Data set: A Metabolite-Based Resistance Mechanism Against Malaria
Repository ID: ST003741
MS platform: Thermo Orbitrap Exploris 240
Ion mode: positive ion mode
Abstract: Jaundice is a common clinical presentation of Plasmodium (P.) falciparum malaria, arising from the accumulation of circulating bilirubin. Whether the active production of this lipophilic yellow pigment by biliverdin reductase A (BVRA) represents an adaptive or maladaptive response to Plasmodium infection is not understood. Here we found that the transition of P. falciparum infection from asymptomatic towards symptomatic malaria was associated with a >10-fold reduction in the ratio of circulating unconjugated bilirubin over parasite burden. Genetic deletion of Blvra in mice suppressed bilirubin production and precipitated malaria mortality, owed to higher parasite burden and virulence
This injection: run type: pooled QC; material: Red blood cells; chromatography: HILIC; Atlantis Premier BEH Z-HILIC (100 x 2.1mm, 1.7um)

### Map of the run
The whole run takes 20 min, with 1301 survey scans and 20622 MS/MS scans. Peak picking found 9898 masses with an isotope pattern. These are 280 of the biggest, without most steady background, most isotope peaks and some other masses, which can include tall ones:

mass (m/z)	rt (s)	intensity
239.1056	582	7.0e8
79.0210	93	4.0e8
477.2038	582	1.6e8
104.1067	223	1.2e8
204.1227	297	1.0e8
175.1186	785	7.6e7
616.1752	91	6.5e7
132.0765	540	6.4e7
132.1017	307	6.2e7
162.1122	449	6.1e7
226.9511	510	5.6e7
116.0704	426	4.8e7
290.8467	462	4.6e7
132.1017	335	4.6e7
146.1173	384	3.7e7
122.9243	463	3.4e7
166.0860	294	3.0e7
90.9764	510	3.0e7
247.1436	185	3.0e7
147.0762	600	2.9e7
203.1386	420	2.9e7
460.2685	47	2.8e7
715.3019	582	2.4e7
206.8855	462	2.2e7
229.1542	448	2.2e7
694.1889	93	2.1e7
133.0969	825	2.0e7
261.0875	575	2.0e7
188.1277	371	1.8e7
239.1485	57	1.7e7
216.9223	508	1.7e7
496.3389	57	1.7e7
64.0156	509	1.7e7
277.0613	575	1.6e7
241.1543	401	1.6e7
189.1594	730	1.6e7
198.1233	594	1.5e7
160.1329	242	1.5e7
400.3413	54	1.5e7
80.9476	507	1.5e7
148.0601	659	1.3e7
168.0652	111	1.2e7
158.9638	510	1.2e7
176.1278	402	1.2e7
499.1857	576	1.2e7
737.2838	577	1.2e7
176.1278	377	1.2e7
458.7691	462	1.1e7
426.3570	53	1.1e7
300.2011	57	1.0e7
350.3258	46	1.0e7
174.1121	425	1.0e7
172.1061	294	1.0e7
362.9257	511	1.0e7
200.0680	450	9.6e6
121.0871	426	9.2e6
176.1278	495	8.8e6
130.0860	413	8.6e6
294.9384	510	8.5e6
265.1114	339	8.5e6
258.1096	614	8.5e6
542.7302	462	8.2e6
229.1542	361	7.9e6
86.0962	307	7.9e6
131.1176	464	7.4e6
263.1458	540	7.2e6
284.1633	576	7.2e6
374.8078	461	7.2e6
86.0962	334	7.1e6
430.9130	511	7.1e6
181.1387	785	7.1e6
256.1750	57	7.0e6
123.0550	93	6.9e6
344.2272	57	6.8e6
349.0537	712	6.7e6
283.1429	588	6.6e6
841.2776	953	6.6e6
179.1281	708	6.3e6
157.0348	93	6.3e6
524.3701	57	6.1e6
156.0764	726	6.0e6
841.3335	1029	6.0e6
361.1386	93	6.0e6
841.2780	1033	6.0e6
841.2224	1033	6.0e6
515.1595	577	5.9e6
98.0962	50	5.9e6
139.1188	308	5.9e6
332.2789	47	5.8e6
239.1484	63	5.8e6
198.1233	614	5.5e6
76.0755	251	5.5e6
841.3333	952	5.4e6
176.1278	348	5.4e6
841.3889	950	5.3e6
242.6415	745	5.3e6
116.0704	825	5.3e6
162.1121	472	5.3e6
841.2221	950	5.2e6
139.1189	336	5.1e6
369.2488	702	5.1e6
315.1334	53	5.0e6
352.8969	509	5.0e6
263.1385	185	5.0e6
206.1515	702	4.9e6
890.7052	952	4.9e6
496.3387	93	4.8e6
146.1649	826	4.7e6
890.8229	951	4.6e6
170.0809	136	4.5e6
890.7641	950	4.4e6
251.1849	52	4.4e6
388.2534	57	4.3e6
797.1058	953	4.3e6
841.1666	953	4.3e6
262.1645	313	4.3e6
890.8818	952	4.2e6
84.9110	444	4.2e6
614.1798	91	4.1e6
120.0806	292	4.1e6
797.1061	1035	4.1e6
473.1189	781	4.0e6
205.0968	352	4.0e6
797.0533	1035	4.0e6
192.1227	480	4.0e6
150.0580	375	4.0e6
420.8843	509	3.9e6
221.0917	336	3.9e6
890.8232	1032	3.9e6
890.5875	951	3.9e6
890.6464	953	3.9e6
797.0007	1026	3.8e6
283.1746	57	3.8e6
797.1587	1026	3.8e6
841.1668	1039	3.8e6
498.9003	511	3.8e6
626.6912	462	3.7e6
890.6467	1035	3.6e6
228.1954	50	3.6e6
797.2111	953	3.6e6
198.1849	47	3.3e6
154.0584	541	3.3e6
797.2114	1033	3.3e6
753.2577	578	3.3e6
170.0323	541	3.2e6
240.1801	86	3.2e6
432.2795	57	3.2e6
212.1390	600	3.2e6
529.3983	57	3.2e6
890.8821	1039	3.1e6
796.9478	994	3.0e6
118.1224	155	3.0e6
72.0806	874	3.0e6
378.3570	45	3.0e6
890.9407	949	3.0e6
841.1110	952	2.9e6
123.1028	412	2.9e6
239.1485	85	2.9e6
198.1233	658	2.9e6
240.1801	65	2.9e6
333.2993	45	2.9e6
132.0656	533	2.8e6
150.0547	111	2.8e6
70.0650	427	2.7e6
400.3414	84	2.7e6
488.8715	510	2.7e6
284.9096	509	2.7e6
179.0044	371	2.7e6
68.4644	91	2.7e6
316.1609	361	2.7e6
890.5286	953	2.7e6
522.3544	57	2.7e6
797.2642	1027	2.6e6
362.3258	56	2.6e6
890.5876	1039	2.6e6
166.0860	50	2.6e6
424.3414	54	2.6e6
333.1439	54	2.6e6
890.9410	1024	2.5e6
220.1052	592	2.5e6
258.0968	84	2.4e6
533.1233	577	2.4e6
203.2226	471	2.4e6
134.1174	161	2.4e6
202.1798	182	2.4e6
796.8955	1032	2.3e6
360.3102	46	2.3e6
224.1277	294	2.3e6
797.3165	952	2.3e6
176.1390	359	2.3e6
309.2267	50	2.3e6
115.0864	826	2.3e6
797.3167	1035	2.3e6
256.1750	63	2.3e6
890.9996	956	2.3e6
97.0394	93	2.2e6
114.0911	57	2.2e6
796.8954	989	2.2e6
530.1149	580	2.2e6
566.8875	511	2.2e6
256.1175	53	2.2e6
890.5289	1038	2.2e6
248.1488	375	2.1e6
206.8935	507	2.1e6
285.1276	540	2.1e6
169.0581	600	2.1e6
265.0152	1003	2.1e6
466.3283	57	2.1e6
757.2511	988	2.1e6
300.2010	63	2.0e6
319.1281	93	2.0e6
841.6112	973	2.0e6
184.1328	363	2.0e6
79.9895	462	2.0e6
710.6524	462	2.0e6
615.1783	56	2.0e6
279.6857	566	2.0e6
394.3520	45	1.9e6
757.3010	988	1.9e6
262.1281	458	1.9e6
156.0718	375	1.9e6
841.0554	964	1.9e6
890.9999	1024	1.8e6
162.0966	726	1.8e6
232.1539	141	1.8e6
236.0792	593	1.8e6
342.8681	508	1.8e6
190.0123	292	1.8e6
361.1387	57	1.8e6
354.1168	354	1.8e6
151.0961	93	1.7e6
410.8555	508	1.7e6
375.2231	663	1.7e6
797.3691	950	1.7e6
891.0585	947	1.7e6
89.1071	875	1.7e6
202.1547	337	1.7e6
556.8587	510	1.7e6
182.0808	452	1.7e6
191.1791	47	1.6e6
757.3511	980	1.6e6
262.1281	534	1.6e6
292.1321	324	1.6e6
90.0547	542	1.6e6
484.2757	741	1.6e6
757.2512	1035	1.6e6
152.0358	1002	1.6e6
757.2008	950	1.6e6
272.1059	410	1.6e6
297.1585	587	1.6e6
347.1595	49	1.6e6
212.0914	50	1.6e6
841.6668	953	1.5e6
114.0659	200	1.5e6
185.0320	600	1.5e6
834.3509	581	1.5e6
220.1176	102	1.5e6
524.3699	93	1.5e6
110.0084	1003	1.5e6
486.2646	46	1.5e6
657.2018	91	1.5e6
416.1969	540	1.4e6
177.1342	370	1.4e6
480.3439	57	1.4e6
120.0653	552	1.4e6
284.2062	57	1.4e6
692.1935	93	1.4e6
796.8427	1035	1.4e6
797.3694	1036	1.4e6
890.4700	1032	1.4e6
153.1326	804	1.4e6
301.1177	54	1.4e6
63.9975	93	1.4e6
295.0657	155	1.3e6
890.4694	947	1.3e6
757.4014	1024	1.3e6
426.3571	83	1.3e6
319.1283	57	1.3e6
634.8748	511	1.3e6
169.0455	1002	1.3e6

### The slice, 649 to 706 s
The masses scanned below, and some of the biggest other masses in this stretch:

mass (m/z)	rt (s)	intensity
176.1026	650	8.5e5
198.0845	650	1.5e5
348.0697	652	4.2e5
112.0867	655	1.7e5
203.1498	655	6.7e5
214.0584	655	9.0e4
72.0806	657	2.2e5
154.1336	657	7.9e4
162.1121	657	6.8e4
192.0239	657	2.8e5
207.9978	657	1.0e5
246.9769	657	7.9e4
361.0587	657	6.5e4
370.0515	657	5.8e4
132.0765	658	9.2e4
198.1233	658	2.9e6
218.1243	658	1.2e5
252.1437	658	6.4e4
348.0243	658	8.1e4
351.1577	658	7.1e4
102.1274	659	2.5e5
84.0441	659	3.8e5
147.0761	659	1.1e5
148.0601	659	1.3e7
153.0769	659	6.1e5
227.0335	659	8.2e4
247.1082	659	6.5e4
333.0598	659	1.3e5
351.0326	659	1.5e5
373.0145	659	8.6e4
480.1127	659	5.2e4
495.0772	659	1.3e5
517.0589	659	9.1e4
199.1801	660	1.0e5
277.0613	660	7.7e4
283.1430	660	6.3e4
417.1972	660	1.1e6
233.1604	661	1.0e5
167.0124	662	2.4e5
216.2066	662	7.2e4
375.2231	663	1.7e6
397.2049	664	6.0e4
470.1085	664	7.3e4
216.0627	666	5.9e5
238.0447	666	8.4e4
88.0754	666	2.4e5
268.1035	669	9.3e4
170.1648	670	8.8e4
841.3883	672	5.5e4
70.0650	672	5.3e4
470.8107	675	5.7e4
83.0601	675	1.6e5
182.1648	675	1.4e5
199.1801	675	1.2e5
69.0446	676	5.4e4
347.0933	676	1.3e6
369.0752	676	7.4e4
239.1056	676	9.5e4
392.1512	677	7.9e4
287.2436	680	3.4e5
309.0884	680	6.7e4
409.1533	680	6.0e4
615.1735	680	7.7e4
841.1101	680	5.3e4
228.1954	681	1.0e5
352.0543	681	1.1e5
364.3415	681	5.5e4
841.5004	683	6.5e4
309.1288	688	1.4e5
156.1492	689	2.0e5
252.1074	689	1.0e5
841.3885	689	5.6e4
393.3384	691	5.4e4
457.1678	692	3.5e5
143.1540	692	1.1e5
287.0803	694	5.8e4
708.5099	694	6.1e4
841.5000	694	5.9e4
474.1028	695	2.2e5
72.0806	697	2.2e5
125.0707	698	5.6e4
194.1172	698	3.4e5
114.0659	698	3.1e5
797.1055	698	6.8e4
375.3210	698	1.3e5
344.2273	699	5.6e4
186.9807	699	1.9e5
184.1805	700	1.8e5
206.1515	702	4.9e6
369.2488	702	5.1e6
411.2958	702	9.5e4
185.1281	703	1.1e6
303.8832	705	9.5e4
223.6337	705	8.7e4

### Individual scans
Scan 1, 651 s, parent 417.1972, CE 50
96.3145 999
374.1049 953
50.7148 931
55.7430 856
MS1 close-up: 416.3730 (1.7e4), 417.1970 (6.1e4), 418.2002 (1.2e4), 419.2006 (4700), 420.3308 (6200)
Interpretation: Ion formula C17H29N4O8+; adduct and structure open. This scan alone may not settle the call. Much of the strong signal is not assigned to this ion.

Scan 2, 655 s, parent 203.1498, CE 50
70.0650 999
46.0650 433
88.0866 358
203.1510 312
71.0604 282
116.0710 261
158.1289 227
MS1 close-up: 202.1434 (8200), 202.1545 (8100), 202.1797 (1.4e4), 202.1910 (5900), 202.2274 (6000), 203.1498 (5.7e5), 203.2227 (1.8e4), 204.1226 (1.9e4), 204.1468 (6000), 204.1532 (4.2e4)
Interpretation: C8H19N4O2+; most likely C8H18N4O2 as [M+H]+. No structure assigned. Estimated probability 0.99. Likely class: Carboxylic acids and derivatives.
Fragment ions: m/z 203.1510 C8H19N4O2+ (precursor); m/z 158.1289 C7H16N3O+ (CH3NO lost); m/z 116.0710 C5H10NO2+ (C3H9N3 lost); m/z 88.0866 C3H10N3+ (C5H9NO2 lost); m/z 71.0604 C3H7N2+ (C5H12N2O2 lost); m/z 70.0650 C4H8N+ (C4H11N3O2 lost); m/z 46.0650 C2H8N+ (C6H11N3O2 lost)

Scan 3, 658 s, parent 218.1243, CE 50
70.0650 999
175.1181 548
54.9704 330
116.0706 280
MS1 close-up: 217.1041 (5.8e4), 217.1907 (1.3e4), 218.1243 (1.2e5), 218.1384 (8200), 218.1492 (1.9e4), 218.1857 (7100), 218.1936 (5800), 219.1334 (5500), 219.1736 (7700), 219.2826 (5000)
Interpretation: Ion formula C7H16N5O3+; adduct and structure open. Estimated probability 0.99. Likely class: Carboxylic acids and derivatives.
Fragment ions: m/z 175.1181 C6H15N4O2+ (HNCO lost); m/z 116.0706 C5H10NO2+ (C2H6N4O lost); m/z 70.0650 C4H8N+ (C3H8N4O3 lost)

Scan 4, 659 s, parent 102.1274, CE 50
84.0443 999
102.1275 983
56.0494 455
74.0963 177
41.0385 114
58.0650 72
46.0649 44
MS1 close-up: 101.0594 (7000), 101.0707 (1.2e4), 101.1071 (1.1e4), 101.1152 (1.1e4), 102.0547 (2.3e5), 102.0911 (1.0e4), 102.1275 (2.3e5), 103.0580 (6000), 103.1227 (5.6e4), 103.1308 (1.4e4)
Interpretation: Ion formula C6H16N+; adduct and structure open. The spectrum may be mixed.

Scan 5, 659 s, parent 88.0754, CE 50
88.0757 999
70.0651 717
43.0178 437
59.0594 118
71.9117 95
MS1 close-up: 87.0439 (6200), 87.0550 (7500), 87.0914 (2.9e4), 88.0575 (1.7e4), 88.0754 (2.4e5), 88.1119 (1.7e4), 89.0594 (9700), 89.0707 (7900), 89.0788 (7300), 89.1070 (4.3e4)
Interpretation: C4H10NO+; most likely C4H9NO as [M+H]+. No structure assigned. This scan alone may not settle the call. Estimated probability 0.78.
Structure candidates for C4H9NO [M+H]+, most likely first: 2-(1-Aziridinyl)ethanol, OCCN1CC1: 0.29; none of these: 0.71
Fragment ions: m/z 88.0757 C4H10NO+ (precursor); m/z 70.0651 C4H8N+ (H2O lost); m/z 43.0178 C2H3O+ (C2H7N lost)

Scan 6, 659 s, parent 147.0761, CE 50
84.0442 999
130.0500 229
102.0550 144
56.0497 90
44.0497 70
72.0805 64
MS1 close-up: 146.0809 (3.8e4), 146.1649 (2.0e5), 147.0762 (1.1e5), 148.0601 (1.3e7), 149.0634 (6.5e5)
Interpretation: [M+H]+ of C5H10N2O3; probably Glutamine, NC(=O)CCC(N)C(=O)O or a near isomer. Estimated probability 0.74.
Structure candidates for C5H10N2O3 [M+H]+, most likely first: Glutamine, NC(=O)CCC(N)C(=O)O: 0.46; none of these: 0.54
Fragment ions: m/z 130.0500 C5H8NO3+ (NH3 lost); m/z 102.0550 C4H8NO2+ (CH3NO lost); m/z 84.0442 C4H6NO+ (CH5NO2 lost); m/z 72.0805 C4H10N+ (CHNO3 lost); m/z 56.0497 C3H6N+ (C2H5NO3 lost); m/z 44.0497 C2H6N+ (C3H5NO3 lost)

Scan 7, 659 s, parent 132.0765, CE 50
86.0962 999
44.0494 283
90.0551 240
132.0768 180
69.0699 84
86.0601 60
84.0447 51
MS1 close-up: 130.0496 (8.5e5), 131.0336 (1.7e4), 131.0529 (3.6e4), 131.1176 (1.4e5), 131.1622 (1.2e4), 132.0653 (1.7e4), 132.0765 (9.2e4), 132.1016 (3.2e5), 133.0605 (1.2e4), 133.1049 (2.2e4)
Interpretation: Ion formula C4H10N3O2+; adduct and structure open. Much of the strong signal is not assigned to this ion. The spectrum may be mixed.

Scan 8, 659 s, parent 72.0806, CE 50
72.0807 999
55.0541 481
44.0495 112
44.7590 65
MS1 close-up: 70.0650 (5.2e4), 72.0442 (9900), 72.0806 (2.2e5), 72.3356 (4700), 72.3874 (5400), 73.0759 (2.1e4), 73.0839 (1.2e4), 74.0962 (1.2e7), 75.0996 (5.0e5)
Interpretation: C4H10N+; most likely C4H9N as [M+H]+. No structure assigned. Estimated probability 0.88.
Structure candidates, most likely first: Pyrrolidine, C1CCNC1 as [M+H]+: 0.22; 1-aminobutan-2-ol, CCC(O)CN as [M+H-H2O]+: 0.03; none of these: 0.75
Fragment ions: m/z 72.0807 C4H10N+ (precursor); m/z 55.0541 C4H7+ (NH3 lost); m/z 44.0495 C2H6N+ (C2H4 lost)

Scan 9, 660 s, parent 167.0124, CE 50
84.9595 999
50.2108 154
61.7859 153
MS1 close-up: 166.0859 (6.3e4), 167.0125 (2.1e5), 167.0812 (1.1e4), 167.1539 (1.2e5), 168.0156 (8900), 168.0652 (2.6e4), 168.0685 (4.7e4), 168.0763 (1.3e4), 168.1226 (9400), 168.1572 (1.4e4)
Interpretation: Reads as inorganic or metal-containing ion. This scan alone may not settle the call. Estimated probability 0.78.

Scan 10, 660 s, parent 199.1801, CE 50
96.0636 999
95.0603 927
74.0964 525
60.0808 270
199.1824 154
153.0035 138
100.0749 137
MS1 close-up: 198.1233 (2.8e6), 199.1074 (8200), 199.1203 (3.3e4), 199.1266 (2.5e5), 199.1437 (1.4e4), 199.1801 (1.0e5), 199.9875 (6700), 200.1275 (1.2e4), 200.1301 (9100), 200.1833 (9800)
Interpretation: C11H23N2O+; most likely C11H22N2O as [M+H]+. No structure assigned. Estimated probability 0.86. The spectrum may be mixed.
Fragment ions: m/z 199.1824 C11H23N2O+ (precursor); m/z 100.0749 C5H10NO+ (C6H13N lost); m/z 95.0603 C5H7N2+; m/z 74.0964 C4H12N+ (C7H11NO lost); m/z 60.0808 C3H10N+ (C8H13NO lost)

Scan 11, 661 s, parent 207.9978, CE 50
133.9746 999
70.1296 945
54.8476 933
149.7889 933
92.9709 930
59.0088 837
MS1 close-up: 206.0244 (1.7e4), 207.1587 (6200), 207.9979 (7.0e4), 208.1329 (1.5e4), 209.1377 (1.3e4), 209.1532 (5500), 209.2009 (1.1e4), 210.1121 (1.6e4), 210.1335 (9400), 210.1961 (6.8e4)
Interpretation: Best ion formula, uncertain: C3H8NNaO6P+. Much of the strong signal is not assigned to this ion.

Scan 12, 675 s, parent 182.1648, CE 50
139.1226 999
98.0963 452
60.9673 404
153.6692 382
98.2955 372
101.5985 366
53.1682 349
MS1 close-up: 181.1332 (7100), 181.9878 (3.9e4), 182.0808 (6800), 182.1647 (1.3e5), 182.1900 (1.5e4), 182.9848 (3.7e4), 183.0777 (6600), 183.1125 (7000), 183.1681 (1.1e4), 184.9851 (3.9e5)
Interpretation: C10H20N3+; most likely C10H19N3 as [M+H]+. No structure assigned. Much of the strong signal is not assigned to this ion.

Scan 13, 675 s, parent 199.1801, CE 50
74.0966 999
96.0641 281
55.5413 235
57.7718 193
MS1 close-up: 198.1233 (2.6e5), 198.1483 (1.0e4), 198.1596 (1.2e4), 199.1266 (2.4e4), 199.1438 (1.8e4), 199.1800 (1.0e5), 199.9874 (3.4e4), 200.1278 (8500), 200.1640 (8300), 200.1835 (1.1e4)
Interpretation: C11H23N2O+; most likely C11H22N2O as [M+H]+. No structure assigned. This scan alone may not settle the call. Estimated probability 0.72.
Fragment ions: m/z 74.0966 C4H12N+ (C7H11NO lost)

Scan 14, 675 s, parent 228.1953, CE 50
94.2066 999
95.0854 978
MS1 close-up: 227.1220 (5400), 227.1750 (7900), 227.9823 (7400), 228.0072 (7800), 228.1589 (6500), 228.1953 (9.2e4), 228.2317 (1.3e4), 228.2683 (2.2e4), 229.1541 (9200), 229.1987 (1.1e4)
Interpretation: Ion formula C13H26NO2+; adduct and structure open. This scan alone may not settle the call.

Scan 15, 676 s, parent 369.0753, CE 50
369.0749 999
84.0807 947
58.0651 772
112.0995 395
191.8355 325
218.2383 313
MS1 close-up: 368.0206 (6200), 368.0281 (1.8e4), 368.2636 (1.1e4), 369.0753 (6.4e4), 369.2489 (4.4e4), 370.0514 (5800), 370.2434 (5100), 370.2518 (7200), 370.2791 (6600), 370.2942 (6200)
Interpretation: C10H22N2NaO7S2+; most likely C10H22N2O7S2 as [M+Na]+. No structure assigned. Another ion of the same compound would help confirm this. Estimated probability 0.91.
Fragment ions: m/z 369.0749 C10H22N2NaO7S2+ (precursor); m/z 84.0807 C5H10N+; m/z 58.0651 C3H8N+

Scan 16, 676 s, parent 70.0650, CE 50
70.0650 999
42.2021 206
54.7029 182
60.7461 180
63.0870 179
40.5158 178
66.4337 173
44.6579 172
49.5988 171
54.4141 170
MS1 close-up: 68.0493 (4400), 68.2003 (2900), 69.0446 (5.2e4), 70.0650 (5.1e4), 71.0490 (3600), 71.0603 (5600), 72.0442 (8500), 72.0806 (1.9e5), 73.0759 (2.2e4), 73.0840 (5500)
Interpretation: Ion formula C4H8N+; adduct and structure open. May be an in-source fragment. Much of the strong signal is not assigned to this ion.

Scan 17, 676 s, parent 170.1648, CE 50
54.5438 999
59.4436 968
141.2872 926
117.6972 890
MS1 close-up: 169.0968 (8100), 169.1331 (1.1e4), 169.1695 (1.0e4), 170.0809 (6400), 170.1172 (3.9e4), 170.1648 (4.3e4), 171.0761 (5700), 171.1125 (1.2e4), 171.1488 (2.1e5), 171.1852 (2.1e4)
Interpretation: Ion formula C9H20N3+; adduct and structure open. This scan alone may not settle the call. Much of the strong signal is not assigned to this ion. The spectrum may be mixed.

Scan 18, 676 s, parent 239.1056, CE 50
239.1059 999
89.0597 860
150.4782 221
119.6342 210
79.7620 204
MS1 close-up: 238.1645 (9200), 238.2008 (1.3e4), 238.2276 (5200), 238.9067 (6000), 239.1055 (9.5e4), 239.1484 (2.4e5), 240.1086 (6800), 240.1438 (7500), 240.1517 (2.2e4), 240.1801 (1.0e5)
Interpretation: C8H19N2O4S+; most likely C8H18N2O4S as [M+H]+. No structure assigned. This scan alone may not settle the call. Estimated probability 0.70. The spectrum may be mixed.
Structure candidates for C8H18N2O4S [M+H]+, most likely first: 4-(2-Hydroxyethyl)-1-piperazineethanesulfonic acid, O=S(=O)(O)CCN1CCN(CCO)CC1: 0.14; none of these: 0.86
Fragment ions: m/z 239.1059 C8H19N2O4S+ (precursor); m/z 89.0597 C4H9O2+ (C4H10N2O2S lost)

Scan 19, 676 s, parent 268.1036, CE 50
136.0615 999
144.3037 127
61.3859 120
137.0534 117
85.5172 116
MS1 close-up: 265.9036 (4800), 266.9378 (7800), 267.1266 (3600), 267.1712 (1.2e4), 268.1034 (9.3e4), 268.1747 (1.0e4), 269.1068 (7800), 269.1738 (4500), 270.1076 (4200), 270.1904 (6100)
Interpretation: Best ion formula, uncertain: C10H14N5O4+. Estimated probability 0.52.
Structure candidates for C10H13N5O4 [M+H]+, most likely first: 2-(hydroxymethyl)-5-(2-imino-1H-purin-9-yl)oxolane-3,4-diol, N=c1nc2c(c[nH]1)ncn2C1OC(CO)C(O)C1O: 0.07; 2-(6-aminopurin-9-yl)oxane-3,4,5-triol, Nc1ncnc2c1ncn2C1OCC(O)C(O)C1O: 0.03; Nc1nncc2c1ncn2C1OC(CO)C(O)C1O: 0.03; none of these: 0.87
Fragment ions: m/z 136.0615 C5H6N5+ (C5H8O4 lost)

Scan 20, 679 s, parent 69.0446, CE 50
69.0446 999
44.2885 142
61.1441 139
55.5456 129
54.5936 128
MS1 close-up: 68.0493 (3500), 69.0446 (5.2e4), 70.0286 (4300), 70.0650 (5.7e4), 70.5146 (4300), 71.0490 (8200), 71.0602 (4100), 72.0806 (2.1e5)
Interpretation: Ion formula C3H5N2+; adduct and structure open. May be an in-source fragment.

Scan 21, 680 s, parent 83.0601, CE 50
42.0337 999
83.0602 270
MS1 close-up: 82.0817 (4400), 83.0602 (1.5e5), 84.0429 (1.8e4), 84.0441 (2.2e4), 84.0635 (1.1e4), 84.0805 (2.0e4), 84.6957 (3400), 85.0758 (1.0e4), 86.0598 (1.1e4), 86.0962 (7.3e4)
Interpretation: Ion formula C4H7N2+; adduct and structure open. This scan alone may not settle the call. Estimated probability 0.98.
Fragment ions: m/z 83.0602 C4H7N2+ (precursor); m/z 42.0337 C2H4N+ (C2H3N lost)

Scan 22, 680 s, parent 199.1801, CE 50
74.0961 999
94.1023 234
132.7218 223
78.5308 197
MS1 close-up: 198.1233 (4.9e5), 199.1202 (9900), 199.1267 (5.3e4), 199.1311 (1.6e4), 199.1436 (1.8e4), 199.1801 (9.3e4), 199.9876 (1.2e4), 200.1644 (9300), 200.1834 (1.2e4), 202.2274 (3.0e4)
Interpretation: C11H23N2O+; most likely C11H22N2O as [M+H]+. No structure assigned. Estimated probability 0.84. Likely class: Organic carbonic acids and derivatives. This scan alone may not settle the call. The spectrum may be mixed.
Structure candidates for C11H22N2O [M+H]+, most likely first: 3-cyclohexyl-1,1-diethylurea, CCN(CC)C(=O)NC1CCCCC1: 0.30; none of these: 0.70
Fragment ions: m/z 74.0961 C4H12N+ (C7H11NO lost)

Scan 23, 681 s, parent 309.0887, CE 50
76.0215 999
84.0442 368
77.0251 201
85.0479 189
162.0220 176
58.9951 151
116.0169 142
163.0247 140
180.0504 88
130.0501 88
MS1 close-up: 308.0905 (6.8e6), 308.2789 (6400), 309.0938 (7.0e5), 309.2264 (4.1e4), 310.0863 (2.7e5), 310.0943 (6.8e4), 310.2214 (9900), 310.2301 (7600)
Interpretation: Fragments with one fitting formula: 130.0501 C5H8NO3+, 84.0442 C4H6NO+. The spectrum may be mixed.

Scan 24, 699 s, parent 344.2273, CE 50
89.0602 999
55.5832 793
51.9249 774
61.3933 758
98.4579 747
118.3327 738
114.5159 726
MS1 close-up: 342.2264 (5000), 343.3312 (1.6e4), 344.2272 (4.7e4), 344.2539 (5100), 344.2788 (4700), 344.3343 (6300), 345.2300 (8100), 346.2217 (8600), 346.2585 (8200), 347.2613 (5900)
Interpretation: Best ion formula, uncertain: C14H34NO8+. This scan alone may not settle the call. Much of the strong signal is not assigned to this ion.

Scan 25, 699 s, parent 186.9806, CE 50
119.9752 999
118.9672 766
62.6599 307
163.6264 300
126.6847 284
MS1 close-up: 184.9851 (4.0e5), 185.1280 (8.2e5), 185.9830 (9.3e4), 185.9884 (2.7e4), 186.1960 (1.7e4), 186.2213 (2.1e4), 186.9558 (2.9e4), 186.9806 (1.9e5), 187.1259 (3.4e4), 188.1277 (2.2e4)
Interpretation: Reads as inorganic or metal-containing ion. This scan alone may not settle the call. Estimated probability 0.78.

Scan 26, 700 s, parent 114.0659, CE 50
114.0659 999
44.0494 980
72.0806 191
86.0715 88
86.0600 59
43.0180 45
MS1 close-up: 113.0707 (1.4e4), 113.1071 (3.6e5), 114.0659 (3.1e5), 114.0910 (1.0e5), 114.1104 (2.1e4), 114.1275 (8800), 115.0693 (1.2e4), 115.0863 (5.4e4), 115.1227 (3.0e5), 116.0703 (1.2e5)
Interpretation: [M+H]+ of C4H7N3O, probably Creatinine, CN1CC(=O)NC1=N. Estimated probability 0.87.
Structure candidates for C4H7N3O [M+H]+, most likely first: Creatinine, CN1CC(=O)NC1=N: 0.87; none of these: 0.13
Fragment ions: m/z 114.0659 C4H8N3O+ (precursor); m/z 86.0715 C3H8N3+ (CO lost); m/z 44.0494 C2H6N+ (C2H2N2O lost); m/z 43.0180 C2H3O+ (C2H5N3 lost)

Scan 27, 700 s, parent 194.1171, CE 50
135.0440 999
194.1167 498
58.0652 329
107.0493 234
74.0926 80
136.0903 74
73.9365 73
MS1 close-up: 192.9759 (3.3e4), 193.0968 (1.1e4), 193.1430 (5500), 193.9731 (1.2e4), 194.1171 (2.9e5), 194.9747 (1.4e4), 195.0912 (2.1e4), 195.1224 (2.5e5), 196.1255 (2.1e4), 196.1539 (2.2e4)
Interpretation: Mass differences fit C3H9N to 135.0440. Fragments with one fitting formula: 107.0493 C7H7O+, 58.0652 C3H8N+.

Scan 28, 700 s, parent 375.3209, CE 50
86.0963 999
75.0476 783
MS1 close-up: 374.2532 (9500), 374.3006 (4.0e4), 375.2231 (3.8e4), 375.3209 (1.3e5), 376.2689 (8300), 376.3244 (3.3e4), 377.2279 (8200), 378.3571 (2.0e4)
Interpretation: Best ion formula, uncertain: C20H43N2O4+. This scan alone may not settle the call. Estimated probability 0.87.
Fragment ions: m/z 86.0963 C5H12N+

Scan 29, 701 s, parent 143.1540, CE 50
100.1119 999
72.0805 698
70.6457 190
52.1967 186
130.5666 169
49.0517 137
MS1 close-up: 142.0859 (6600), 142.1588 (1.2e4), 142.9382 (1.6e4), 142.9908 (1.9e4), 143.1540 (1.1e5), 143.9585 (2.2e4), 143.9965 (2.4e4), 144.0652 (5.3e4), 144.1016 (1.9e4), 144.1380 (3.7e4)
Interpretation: Ion formula C8H19N2+; adduct and structure open. Estimated probability 0.99.
Fragment ions: m/z 100.1119 C6H14N+ (C2H5N lost); m/z 72.0805 C4H10N+ (C4H9N lost)

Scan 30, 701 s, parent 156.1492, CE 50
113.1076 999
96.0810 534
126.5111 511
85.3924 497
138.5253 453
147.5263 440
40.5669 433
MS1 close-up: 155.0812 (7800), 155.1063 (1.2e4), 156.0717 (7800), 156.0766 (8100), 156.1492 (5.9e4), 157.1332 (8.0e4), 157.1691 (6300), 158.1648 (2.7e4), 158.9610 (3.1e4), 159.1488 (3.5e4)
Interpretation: C8H18N3+; most likely C8H17N3 as [M+H]+. No structure assigned. Much of the strong signal is not assigned to this ion.

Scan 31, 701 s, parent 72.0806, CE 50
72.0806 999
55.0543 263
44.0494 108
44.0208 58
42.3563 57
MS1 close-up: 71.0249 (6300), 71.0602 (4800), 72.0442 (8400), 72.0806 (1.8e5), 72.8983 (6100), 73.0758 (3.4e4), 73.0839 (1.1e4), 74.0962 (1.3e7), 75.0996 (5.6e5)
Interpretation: C4H10N+; most likely C4H9N as [M+H]+. No structure assigned. Estimated probability 0.88.
Structure candidates, most likely first: Pyrrolidine, C1CCNC1 as [M+H]+: 0.22; 1-aminobutan-2-ol, CCC(O)CN as [M+H-H2O]+: 0.03; none of these: 0.75
Fragment ions: m/z 72.0806 C4H10N+ (precursor); m/z 55.0543 C4H7+ (NH3 lost); m/z 44.0494 C2H6N+ (C2H4 lost)

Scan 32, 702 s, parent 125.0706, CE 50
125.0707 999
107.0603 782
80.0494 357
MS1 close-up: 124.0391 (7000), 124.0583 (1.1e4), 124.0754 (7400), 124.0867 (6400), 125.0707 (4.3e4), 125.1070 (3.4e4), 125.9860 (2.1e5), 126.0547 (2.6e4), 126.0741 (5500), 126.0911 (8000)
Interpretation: C6H9N2O+; most likely C6H8N2O as [M+H]+. No structure assigned. Estimated probability 0.97.
Structure candidates for C6H8N2O [M+H]+, most likely first: 2,4-diaminophenol, Nc1ccc(O)c(N)c1: 0.23; 4-aminopyridine-3-methanol, Nc1ccncc1CO: 0.11; 1H-1,4-diazepin-2-ylmethanol, OCC1=CN=CC=CN1: 0.07; 5-Methyl-2-pyrazinemethanol, Cc1cnc(CO)cn1: 0.04; none of these: 0.55
Fragment ions: m/z 125.0707 C6H9N2O+ (precursor); m/z 107.0603 C6H7N2+ (H2O lost); m/z 80.0494 C5H6N+ (CH3NO lost)

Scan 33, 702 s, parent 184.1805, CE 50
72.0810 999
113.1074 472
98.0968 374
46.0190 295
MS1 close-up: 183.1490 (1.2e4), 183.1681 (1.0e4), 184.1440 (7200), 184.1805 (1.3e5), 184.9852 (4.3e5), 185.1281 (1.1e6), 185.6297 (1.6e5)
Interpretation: C10H22N3+; most likely C10H21N3 as [M+H]+. No structure assigned. Estimated probability 0.82.
Fragment ions: m/z 113.1074 C6H13N2+ (C4H9N lost); m/z 98.0968 C6H12N+ (C4H10N2 lost); m/z 72.0810 C4H10N+ (C6H12N2 lost)

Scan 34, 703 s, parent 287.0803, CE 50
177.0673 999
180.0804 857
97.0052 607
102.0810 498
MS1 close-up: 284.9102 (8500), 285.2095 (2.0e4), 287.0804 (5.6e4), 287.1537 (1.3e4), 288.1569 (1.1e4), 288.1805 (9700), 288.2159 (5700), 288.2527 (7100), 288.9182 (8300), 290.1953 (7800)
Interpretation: C9H21O6P2+; most likely C9H20O6P2 as [M+H]+. No structure assigned. Estimated probability 0.71.
Structure candidates for C9H20O6P2 [M+H]+, most likely first: CCC1(COP(C)(=O)OC)COP(C)(=O)OC1: 0.47; none of these: 0.53
Fragment ions: m/z 177.0673 C7H14O3P+ (C2H7O3P lost); m/z 97.0052 CH6O3P+ (C8H15O3P lost)

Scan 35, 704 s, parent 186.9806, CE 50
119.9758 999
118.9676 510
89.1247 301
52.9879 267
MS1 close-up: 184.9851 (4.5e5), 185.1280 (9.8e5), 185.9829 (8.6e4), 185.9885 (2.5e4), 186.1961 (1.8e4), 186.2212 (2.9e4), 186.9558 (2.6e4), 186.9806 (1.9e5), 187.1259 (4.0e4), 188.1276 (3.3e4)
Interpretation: Reads as inorganic or metal-containing ion. Estimated probability 0.65.

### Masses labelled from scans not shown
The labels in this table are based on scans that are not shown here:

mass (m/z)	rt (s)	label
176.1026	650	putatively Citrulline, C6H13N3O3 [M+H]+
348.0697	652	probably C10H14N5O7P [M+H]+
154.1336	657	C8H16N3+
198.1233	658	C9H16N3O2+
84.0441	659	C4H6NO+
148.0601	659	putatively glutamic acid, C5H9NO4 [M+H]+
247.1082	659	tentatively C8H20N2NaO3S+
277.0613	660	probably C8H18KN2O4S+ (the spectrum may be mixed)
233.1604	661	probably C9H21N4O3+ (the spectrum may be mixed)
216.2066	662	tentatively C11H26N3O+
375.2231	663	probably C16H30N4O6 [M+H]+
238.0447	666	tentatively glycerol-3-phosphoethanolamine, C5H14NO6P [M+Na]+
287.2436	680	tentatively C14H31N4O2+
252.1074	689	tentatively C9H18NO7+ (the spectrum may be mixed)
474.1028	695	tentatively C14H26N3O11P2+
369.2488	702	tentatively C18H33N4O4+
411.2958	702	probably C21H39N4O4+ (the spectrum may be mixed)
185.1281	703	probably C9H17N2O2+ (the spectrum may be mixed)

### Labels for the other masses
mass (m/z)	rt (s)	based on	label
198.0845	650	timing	probably [M+Na]+ of the molecule that gives 176.1026 (putatively Citrulline)
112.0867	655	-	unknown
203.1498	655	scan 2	probably C8H18N4O2 [M+H]+
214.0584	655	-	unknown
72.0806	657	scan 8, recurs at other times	probably C4H9N [M+H]+ (perhaps background, or a peak's tail)
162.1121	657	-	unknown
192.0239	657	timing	probably [M+2Na-H]+ of the molecule that gives 148.0601 (putatively glutamic acid)
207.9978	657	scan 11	tentatively C3H8NNaO6P+ (the spectrum may be mixed)
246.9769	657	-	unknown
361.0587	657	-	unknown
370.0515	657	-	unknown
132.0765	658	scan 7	probably C4H10N3O2+ (the spectrum may be mixed)
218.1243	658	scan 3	C7H16N5O3+
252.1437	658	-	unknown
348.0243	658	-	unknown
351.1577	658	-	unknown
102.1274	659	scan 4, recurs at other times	probably C6H16N+ (the spectrum may be mixed) (perhaps background, or a peak's tail)
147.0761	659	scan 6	likely Glutamine or an isomer, C5H10N2O3 [M+H]+
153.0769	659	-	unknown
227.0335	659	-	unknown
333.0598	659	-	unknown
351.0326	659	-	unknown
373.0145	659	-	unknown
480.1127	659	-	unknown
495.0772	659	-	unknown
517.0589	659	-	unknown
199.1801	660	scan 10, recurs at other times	probably C11H22N2O [M+H]+ (the spectrum may be mixed) (perhaps background, or a peak's tail)
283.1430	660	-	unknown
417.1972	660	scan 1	probably C17H29N4O8+ (the spectrum may be mixed)
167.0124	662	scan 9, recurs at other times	probably an inorganic or metal-containing ion (perhaps background, or a peak's tail)
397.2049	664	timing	probably [M+Na]+ of the molecule that gives 375.2231 (C16H30N4O6)
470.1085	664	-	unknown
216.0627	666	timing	probably [M+H]+ of the molecule that gives 238.0447 (tentatively glycerol-3-phosphoethanolamine)
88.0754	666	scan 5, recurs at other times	probably C4H9NO [M+H]+ (perhaps background, or a peak's tail)
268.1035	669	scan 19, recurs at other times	tentatively C10H14N5O4+ (perhaps background, or a peak's tail)
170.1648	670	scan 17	probably C9H20N3+ (the spectrum may be mixed)
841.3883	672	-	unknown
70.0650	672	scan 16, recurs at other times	probably C4H8N+ (the spectrum may be mixed) (perhaps background, or a peak's tail)
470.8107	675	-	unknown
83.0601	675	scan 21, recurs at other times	probably C4H7N2+ (perhaps background, or a peak's tail)
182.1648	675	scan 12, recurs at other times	probably C10H19N3 [M+H]+ (the spectrum may be mixed) (perhaps background, or a peak's tail)
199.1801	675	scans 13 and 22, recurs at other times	probably C11H22N2O [M+H]+ (perhaps background, or a peak's tail)
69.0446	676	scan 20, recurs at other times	probably C3H5N2+ (perhaps background, or a peak's tail)
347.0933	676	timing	probably [M+H]+ of the molecule that gives 369.0752 (C10H22N2O7S2)
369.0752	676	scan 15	probably C10H22N2O7S2 [M+Na]+
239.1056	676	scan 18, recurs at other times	probably C8H18N2O4S [M+H]+ (the spectrum may be mixed) (perhaps background, or a peak's tail)
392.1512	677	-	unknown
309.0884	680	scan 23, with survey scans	probably an isotope peak of 308.0905
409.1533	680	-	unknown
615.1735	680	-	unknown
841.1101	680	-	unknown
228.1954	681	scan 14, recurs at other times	probably C13H26NO2+ (perhaps background, or a peak's tail)
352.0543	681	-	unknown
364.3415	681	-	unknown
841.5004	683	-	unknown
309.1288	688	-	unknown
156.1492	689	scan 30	probably C8H17N3 [M+H]+ (the spectrum may be mixed)
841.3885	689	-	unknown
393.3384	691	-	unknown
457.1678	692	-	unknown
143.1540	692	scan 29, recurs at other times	C8H19N2+ (perhaps background, or a peak's tail)
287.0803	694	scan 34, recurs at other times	probably C9H20O6P2 [M+H]+ (perhaps background, or a peak's tail)
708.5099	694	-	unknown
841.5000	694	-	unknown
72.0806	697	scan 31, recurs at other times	probably C4H9N [M+H]+ (perhaps background, or a peak's tail)
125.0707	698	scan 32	probably C6H8N2O [M+H]+
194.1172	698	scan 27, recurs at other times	unknown (perhaps background, or a peak's tail)
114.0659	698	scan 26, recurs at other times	likely Creatinine, C4H7N3O [M+H]+ (perhaps background, or a peak's tail)
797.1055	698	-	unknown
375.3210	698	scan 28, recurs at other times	tentatively C20H43N2O4+ (perhaps background, or a peak's tail)
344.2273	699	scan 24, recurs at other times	tentatively C14H34NO8+ (the spectrum may be mixed) (perhaps background, or a peak's tail)
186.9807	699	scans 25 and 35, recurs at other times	probably an inorganic or metal-containing ion (perhaps background, or a peak's tail)
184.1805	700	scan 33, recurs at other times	probably C10H21N3 [M+H]+ (perhaps background, or a peak's tail)
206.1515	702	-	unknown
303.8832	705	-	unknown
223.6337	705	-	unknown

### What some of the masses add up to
- At 650 s, 2 masses probably come from one molecule, putatively Citrulline (C6H13N3O3): 176.1026 [M+H]+ and 198.0845 [M+Na]+.
- At 659 s, 2 masses probably come from one molecule, putatively glutamic acid (C5H9NO4): 148.0601 [M+H]+ and 192.0239 [M+2Na-H]+.
- At 663 s, 2 masses probably come from one molecule, C16H30N4O6: 375.2231 [M+H]+ and 397.2049 [M+Na]+.
- At 666 s, 2 masses probably come from one molecule, tentatively glycerol-3-phosphoethanolamine (C5H14NO6P): 238.0447 [M+Na]+ and 216.0627 [M+H]+.
- At 676 s, 2 masses probably come from one molecule, C10H22N2O7S2: 369.0752 [M+Na]+ and 347.0933 [M+H]+.